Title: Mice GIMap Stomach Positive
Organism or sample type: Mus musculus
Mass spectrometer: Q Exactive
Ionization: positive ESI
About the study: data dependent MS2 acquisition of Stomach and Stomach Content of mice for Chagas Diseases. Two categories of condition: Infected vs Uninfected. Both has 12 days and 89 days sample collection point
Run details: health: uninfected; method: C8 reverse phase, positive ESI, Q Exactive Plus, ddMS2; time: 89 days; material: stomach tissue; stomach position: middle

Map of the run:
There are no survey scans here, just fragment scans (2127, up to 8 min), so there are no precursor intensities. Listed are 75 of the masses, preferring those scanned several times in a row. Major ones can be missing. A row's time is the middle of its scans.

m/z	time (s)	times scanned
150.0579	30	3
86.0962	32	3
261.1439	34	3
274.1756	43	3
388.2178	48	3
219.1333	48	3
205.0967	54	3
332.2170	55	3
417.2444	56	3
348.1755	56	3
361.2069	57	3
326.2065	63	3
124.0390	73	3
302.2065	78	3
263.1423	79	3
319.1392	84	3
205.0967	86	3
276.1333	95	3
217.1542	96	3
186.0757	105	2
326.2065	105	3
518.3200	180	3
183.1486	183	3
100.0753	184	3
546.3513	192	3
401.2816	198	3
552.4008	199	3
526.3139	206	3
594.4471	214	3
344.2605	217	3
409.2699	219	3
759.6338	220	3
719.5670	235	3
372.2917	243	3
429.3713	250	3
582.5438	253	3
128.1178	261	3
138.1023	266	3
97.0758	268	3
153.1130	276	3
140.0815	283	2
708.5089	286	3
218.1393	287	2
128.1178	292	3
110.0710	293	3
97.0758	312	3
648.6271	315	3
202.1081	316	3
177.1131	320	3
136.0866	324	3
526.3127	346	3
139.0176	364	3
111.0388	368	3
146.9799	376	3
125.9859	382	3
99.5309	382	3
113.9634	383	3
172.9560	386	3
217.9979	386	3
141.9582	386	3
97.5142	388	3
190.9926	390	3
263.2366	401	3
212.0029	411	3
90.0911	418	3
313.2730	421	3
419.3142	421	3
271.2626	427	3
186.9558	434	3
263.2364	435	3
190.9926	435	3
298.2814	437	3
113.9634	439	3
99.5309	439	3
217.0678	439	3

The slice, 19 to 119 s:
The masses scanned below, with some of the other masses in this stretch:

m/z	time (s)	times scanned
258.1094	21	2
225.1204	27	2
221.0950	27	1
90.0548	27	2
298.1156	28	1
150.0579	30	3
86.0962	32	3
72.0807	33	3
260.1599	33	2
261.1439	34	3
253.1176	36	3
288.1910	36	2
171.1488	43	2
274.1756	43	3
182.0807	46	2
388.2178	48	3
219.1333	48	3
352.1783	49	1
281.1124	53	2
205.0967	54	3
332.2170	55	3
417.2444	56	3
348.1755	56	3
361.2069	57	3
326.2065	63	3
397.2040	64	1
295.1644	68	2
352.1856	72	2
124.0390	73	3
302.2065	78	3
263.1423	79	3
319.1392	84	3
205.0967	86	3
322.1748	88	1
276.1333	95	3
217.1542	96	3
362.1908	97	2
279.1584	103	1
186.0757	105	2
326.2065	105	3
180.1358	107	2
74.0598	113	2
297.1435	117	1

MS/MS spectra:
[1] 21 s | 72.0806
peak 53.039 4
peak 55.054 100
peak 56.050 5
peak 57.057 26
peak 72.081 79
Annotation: Ion formula C4H10N+; adduct and structure open. Possibly formed in the source.
Peak formulas, by exact mass: 55.054: C4H7+ (NH3 lost); 56.050: C3H6N+ (CH4 lost); 72.081: C4H10N+ (precursor)

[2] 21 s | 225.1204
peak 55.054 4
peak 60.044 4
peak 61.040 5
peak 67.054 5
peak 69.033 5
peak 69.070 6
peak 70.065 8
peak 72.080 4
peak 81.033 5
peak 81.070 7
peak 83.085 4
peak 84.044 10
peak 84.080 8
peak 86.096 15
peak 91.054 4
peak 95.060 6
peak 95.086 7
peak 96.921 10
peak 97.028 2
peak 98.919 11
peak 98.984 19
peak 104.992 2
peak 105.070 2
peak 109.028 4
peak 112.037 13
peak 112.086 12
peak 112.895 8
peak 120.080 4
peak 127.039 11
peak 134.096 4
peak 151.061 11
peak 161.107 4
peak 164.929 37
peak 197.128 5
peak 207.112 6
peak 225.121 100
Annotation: Ion C9H18N2NaO3+, likely [M+Na]+ of C9H18N2O3; structure open. A better scan would help confirm this.
Peak formulas, by exact mass: 55.054: C4H7+; 60.044: C2H6NO+; 67.054: C5H7+; 69.033: C4H5O+; 69.070: C5H9+; 70.065: C4H8N+; 72.080: C4H10N+; 81.033: C5H5O+; 81.070: C6H9+; 83.085: C6H11+; 84.044: C4H6NO+; 84.080: C5H10N+; 86.096: C5H12N+; 91.054: C7H7+; 95.060: C5H7N2+; 95.086: C7H11+; 97.028: C5H5O2+; 105.070: C8H9+; 109.028: C6H5O2+; 112.037: C3H7NNaO2+; 120.080: C8H10N+; 127.039: C6H7O3+; 134.096: C9H12N+; 225.121: C9H18N2NaO3+ (precursor)

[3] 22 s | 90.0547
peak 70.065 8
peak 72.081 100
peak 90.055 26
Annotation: Tentative composition C3H8NO2+. Much of the strong signal is not assigned to this ion.

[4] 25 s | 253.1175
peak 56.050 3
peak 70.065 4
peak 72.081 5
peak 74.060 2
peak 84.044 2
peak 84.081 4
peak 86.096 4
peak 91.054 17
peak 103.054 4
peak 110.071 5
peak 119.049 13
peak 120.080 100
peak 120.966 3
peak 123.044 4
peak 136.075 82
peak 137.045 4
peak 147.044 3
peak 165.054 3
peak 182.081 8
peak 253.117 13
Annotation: [M+H]+ of C12H16N2O4; a weak lead is Ser-phe, NC(CO)C(=O)NC(Cc1ccccc1)C(=O)O or something close to it. Class: Carboxylic acids and derivatives.
Peak formulas, by exact mass: 70.065: C4H8N+; 72.081: C4H10N+; 91.054: C7H7+; 103.054: C8H7+; 119.049: C8H7O+; 120.080: C8H10N+; 136.075: C8H10NO+; 182.081: C9H12NO3+ (C3H5NO lost); 253.117: C12H17N2O4+ (precursor)

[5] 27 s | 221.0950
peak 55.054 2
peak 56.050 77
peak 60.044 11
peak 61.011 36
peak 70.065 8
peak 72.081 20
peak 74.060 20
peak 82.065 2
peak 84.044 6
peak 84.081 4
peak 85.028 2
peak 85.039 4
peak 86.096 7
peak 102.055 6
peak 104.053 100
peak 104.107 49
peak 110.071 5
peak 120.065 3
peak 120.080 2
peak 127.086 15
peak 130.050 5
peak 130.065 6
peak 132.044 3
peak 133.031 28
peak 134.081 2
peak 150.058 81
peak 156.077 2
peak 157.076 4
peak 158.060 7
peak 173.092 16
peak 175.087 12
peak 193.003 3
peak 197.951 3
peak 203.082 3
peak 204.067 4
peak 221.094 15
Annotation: [M+H]+ of C8H16N2O3S; a weak lead is Alanyl-methionine, CSCCC(NC(=O)C(C)N)C(=O)O or something close to it.
Peak formulas, by exact mass: 56.050: C3H6N+; 60.044: C2H6NO+; 61.011: C2H5S+; 70.065: C4H8N+; 72.081: C4H10N+; 74.060: C3H8NO+; 84.044: C4H6NO+; 86.096: C5H12N+; 102.055: C4H8NO2+; 104.053: C4H10NS+; 104.107: C5H14NO+; 127.086: C6H11N2O+ (C2H6O2S lost); 130.050: C5H8NO3+ (C3H9NS lost); 133.031: C5H9O2S+ (C3H8N2O lost); 150.058: C5H12NO2S+ (C3H5NO lost); 173.092: C7H13N2O3+ (CH4S lost); 221.094: C8H17N2O3S+ (precursor)

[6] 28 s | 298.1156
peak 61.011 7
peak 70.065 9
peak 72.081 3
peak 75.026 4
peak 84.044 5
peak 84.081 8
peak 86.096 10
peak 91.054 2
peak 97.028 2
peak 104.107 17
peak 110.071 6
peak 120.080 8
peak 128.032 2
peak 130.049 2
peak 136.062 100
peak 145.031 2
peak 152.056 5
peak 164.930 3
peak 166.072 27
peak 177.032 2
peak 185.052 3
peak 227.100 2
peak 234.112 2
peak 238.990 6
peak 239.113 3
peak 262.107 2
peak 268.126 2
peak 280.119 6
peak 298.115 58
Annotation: Fragments with one fitting formula: 166.072 C6H8N5O+, 136.062 C5H6N5+, 120.080 C8H10N+, 110.071 C5H8N3+, 104.107 C5H14NO+, 86.096 C5H12N+, 84.081 C5H10N+, 70.065 C4H8N+. Commonly read as 136.062 (protonated adenine), 104.107 (choline), though other structures fit.

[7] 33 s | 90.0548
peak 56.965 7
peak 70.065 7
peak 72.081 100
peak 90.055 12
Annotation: Tentative composition C3H8NO2+. Possibly formed in the source. Much of the strong signal is not assigned to this ion.

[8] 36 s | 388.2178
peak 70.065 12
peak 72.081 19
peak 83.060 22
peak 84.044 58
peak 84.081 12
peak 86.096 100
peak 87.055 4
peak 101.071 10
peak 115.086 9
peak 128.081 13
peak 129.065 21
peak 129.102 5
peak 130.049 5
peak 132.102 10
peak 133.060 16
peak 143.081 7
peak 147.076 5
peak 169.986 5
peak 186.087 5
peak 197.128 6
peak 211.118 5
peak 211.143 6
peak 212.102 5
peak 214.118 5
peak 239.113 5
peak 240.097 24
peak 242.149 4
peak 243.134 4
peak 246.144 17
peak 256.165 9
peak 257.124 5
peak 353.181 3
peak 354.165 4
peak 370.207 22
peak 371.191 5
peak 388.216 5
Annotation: [M+H]+ of C16H29N5O6; a weak lead is Gln-Gln-Leu, CC(C)CC(NC(=O)C(CCC(N)=O)NC(=O)C(N)CCC(N)=O)C(=O)O or something close to it.
Chance of each structure for C16H29N5O6 [M+H]+: Gln-Gln-Leu, CC(C)CC(NC(=O)C(CCC(N)=O)NC(=O)C(N)CCC(N)=O)C(=O)O: 0.43; Gln-Gln-Ile, CCC(C)C(NC(=O)C(CCC(N)=O)NC(=O)C(N)CCC(N)=O)C(=O)O: 0.10; other: 0.47
Peak formulas, by exact mass: 70.065: C4H8N+; 72.081: C4H10N+; 83.060: C4H7N2+; 84.044: C4H6NO+; 84.081: C5H10N+; 86.096: C5H12N+; 87.055: C3H7N2O+; 101.071: C4H9N2O+; 115.086: C5H11N2O+; 128.081: C5H10N3O+; 129.065: C5H9N2O2+; 129.102: C6H13N2O+; 130.049: C5H8NO3+; 132.102: C6H14NO2+; 133.060: C4H9N2O3+; 143.081: C6H11N2O2+; 147.076: C5H11N2O3+; 186.087: C7H12N3O3+; 197.128: C10H17N2O2+; 211.118: C9H15N4O2+; 211.143: C11H19N2O2+; 212.102: C9H14N3O3+; 214.118: C9H16N3O3+; 239.113: C10H15N4O3+; 240.097: C10H14N3O4+; 243.134: C11H19N2O4+; 246.144: C10H20N3O4+; 256.165: C12H22N3O3+; 257.124: C10H17N4O4+; 370.207: C16H28N5O5+ (H2O lost); 371.191: C16H27N4O6+ (NH3 lost); 388.216: C16H30N5O6+ (precursor)

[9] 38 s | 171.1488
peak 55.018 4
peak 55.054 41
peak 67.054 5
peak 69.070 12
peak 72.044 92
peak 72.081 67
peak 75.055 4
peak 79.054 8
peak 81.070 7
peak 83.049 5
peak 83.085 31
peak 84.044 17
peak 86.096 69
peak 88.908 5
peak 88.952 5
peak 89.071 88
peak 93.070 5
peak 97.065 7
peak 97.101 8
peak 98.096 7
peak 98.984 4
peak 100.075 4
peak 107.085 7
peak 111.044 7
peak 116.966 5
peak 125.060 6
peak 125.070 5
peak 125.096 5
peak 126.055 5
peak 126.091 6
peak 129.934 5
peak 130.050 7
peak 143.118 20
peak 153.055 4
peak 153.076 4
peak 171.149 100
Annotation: Ion C9H19N2O+, likely [M+H]+ of C9H18N2O; structure open.
Chance of each structure for C9H18N2O [M+H]+: 3-Cyclohexyl-1,1-dimethylurea, CN(C)C(=O)NC1CCCCC1: 0.15; [(E)-hex-2-enyl] N,N-dimethylcarbamimidate, CCCC=CCOC(=N)N(C)C: 0.04; other: 0.81
Peak formulas, by exact mass: 55.018: C3H3O+; 55.054: C4H7+; 67.054: C5H7+; 69.070: C5H9+; 72.044: C3H6NO+ (C6H13N lost); 72.081: C4H10N+ (C5H9NO lost); 75.055: C2H7N2O+ (C7H12 lost); 79.054: C6H7+; 81.070: C6H9+ (C3H10N2O lost); 83.049: C5H7O+ (C4H12N2 lost); 83.085: C6H11+ (C3H8N2O lost); 84.044: C4H6NO+ (C5H13N lost); 86.096: C5H12N+ (C4H7NO lost); 89.071: C3H9N2O+ (C6H10 lost); 93.070: C7H9+; 97.065: C6H9O+ (C3H10N2 lost); 97.101: C7H13+ (C2H6N2O lost); 98.096: C6H12N+ (C3H7NO lost); 100.075: C5H10NO+ (C4H9N lost); 107.085: C8H11+; 125.096: C8H13O+ (CH6N2 lost); 126.091: C7H12NO+ (C2H7N lost); 143.118: C7H15N2O+ (C2H4 lost); 171.149: C9H19N2O+ (precursor)

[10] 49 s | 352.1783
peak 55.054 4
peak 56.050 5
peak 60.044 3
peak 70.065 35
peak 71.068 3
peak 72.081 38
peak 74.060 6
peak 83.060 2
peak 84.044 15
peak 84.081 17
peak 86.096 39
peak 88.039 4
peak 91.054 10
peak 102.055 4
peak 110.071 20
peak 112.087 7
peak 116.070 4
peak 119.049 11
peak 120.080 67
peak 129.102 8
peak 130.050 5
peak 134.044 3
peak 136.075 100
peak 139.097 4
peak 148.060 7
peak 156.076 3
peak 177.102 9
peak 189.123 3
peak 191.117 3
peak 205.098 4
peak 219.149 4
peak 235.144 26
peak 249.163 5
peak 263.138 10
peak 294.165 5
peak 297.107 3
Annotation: Fragments with one fitting formula: 148.060 C5H10NO4+, 136.075 C8H10NO+, 129.102 C6H13N2O+, 120.080 C8H10N+, 112.087 C5H10N3+, 110.071 C5H8N3+, 91.054 C7H7+, 86.096 C5H12N+, 84.081 C5H10N+, 84.044 C4H6NO+, 74.060 C3H8NO+, 72.081 C4H10N+, 70.065 C4H8N+. Commonly read as 136.075 (tyrosine immonium), 120.080 (phenylalanine immonium), 110.071 (histidine immonium), though other structures fit.

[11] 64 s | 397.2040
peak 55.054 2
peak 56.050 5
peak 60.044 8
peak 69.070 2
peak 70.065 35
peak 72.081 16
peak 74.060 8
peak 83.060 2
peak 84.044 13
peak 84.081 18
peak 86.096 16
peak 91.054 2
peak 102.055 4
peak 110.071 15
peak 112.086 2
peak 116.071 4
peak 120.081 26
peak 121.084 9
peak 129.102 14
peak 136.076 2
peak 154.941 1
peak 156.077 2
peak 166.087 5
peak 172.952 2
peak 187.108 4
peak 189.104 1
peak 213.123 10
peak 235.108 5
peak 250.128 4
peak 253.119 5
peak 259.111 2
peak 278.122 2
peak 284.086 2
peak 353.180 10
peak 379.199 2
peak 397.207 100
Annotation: Tentative composition C16H30N4NaO6+.
Peak formulas, by exact mass: 55.054: C4H7+; 56.050: C3H6N+; 60.044: C2H6NO+; 69.070: C5H9+; 70.065: C4H8N+; 72.081: C4H10N+; 74.060: C3H8NO+; 83.060: C4H7N2+; 84.044: C4H6NO+; 84.081: C5H10N+; 86.096: C5H12N+; 91.054: C7H7+; 102.055: C4H8NO2+; 110.071: C5H8N3+; 112.086: C5H10N3+; 116.071: C5H10NO2+; 120.081: C8H10N+; 129.102: C6H13N2O+; 136.076: C8H10NO+; 166.087: C9H12NO2+; 213.123: C10H17N2O3+; 250.128: C10H20NO6+; 397.207: C16H30N4NaO6+ (precursor)

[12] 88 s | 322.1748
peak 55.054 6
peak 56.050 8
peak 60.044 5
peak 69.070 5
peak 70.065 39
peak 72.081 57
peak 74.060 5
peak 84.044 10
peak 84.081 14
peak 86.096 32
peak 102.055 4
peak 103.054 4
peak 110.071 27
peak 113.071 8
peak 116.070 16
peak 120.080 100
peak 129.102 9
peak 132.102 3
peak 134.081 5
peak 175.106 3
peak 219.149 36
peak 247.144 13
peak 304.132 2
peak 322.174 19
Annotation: Tentative composition C16H24N3O4+.
Chance of each structure for C16H23N3O4 [M+H]+: Phe-Val-Gly, CC(C)C(NC(=O)C(N)Cc1ccccc1)C(=O)NCC(=O)O: 0.15; other: 0.85
Peak formulas, by exact mass: 55.054: C4H7+; 56.050: C3H6N+; 60.044: C2H6NO+; 69.070: C5H9+; 70.065: C4H8N+; 72.081: C4H10N+; 74.060: C3H8NO+; 84.044: C4H6NO+; 84.081: C5H10N+; 86.096: C5H12N+; 110.071: C5H8N3+; 113.071: C5H9N2O+; 116.070: C5H10NO2+; 120.080: C8H10N+; 129.102: C6H13N2O+; 134.081: C5H12NO3+; 219.149: C13H19N2O+; 247.144: C14H19N2O2+ (C2H5NO2 lost); 322.174: C16H24N3O4+ (precursor)

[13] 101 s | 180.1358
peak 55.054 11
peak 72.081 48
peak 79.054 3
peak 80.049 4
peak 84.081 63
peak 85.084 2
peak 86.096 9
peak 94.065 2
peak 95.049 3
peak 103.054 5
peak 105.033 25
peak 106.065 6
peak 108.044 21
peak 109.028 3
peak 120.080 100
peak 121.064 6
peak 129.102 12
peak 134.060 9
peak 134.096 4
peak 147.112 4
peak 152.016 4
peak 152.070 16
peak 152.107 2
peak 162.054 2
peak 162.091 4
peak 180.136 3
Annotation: Fragments with one fitting formula: 120.080 C8H10N+, 106.065 C7H8N+, 86.096 C5H12N+, 84.081 C5H10N+, 72.081 C4H10N+, 55.054 C4H7+. Commonly read as 120.080 (phenylalanine immonium), 84.081 (lysine or pipecolate immonium), though other structures fit.

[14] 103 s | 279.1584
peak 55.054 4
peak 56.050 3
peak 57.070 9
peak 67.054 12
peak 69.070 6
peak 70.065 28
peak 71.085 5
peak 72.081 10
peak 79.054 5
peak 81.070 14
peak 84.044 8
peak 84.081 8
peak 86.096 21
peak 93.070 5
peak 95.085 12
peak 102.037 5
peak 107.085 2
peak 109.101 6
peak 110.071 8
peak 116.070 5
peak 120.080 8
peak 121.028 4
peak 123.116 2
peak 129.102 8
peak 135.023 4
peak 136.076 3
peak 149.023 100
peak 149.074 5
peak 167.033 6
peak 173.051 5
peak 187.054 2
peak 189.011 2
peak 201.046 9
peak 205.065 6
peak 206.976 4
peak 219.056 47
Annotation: Fragments with one fitting formula: 129.102 C6H13N2O+, 120.080 C8H10N+, 116.070 C5H10NO2+, 110.071 C5H8N3+, 109.101 C8H13+, 95.085 C7H11+, 86.096 C5H12N+, 84.081 C5H10N+, 84.044 C4H6NO+, 81.070 C6H9+, 72.081 C4H10N+, 70.065 C4H8N+, 69.070 C5H9+, 67.054 C5H7+, 57.070 C4H9+. Commonly read as 86.096 (leucine or isoleucine immonium), 70.065 (proline immonium), though other structures fit.

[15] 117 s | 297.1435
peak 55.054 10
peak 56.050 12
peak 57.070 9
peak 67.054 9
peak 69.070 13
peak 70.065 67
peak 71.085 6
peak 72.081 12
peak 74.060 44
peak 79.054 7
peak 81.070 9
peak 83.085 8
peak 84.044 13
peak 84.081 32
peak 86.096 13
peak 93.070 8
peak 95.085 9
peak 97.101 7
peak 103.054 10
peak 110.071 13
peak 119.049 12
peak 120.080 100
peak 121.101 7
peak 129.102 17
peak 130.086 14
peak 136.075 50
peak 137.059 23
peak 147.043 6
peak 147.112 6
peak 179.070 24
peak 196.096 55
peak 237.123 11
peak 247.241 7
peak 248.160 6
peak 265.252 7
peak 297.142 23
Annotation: Ion C14H21N2O5+, likely [M+H]+ of C14H20N2O5; structure open. Class: Carboxylic acids and derivatives.
Chance of each structure for C14H20N2O5 [M+H]+: COC(=O)C(Cc1ccc(O)cc1)NC(=O)C(N)C(C)O (in silico): 0.22; other: 0.78
Peak formulas, by exact mass: 55.054: C4H7+; 56.050: C3H6N+; 57.070: C4H9+; 67.054: C5H7+; 69.070: C5H9+; 70.065: C4H8N+; 71.085: C5H11+; 72.081: C4H10N+; 74.060: C3H8NO+; 79.054: C6H7+; 81.070: C6H9+; 83.085: C6H11+; 84.044: C4H6NO+; 84.081: C5H10N+; 86.096: C5H12N+; 93.070: C7H9+; 95.085: C7H11+; 97.101: C7H13+; 103.054: C8H7+; 119.049: C8H7O+; 120.080: C8H10N+; 121.101: C9H13+; 129.102: C6H13N2O+; 130.086: C6H12NO2+; 136.075: C8H10NO+; 137.059: C8H9O2+; 147.043: C9H7O2+; 147.112: C6H15N2O2+; 179.070: C10H11O3+; 196.096: C10H14NO3+; 237.123: C12H17N2O3+ (C2H4O2 lost); 297.142: C14H21N2O5+ (precursor)

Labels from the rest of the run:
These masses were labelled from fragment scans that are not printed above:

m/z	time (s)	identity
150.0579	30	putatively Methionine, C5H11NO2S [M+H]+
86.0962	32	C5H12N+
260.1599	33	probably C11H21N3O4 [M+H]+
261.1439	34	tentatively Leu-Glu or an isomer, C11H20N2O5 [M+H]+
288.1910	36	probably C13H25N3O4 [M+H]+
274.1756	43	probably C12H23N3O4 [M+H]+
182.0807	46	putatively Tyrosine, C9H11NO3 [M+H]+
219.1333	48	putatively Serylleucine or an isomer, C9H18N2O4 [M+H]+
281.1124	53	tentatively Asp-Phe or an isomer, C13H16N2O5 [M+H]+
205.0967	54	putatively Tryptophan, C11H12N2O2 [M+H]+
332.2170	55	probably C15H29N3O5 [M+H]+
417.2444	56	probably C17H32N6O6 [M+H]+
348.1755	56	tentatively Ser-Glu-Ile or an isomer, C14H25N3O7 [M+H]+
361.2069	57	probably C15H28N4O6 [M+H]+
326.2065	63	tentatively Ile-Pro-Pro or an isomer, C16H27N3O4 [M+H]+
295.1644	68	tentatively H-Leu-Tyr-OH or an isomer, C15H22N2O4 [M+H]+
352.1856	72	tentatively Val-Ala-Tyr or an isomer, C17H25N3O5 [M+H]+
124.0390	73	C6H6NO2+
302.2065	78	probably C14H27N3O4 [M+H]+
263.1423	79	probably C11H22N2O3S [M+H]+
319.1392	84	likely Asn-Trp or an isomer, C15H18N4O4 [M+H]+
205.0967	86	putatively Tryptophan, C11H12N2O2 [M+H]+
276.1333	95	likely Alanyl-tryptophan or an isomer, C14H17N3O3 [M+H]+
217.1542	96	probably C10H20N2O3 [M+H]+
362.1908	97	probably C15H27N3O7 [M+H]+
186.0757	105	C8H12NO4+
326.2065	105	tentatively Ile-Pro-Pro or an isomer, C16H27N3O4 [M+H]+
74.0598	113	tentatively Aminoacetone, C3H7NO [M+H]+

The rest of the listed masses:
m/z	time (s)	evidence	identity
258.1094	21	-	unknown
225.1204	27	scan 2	probably C9H18N2O3 [M+Na]+
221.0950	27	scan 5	tentatively Alanyl-methionine or an isomer, C8H16N2O3S [M+H]+
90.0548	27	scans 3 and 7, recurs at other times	tentatively C3H8NO2+ (the spectrum may be mixed) (perhaps background, or a peak's tail)
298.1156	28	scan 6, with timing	probably [M+K]+ of the molecule that gives 260.1599 (C11H21N3O4)
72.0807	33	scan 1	C4H10N+
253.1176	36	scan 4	tentatively Ser-phe or an isomer, C12H16N2O4 [M+H]+
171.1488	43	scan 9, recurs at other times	probably C9H18N2O [M+H]+ (perhaps background, or a peak's tail)
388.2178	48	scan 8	tentatively Gln-Gln-Leu or an isomer, C16H29N5O6 [M+H]+
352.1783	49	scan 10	unknown
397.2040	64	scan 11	tentatively C16H30N4NaO6+
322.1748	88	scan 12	tentatively C16H24N3O4+
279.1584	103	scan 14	unknown
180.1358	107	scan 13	unknown
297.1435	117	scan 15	probably C14H20N2O5 [M+H]+

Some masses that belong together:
- At 33 s, 2 masses probably come from one molecule, C11H21N3O4: 260.1599 [M+H]+ and 298.1156 [M+K]+.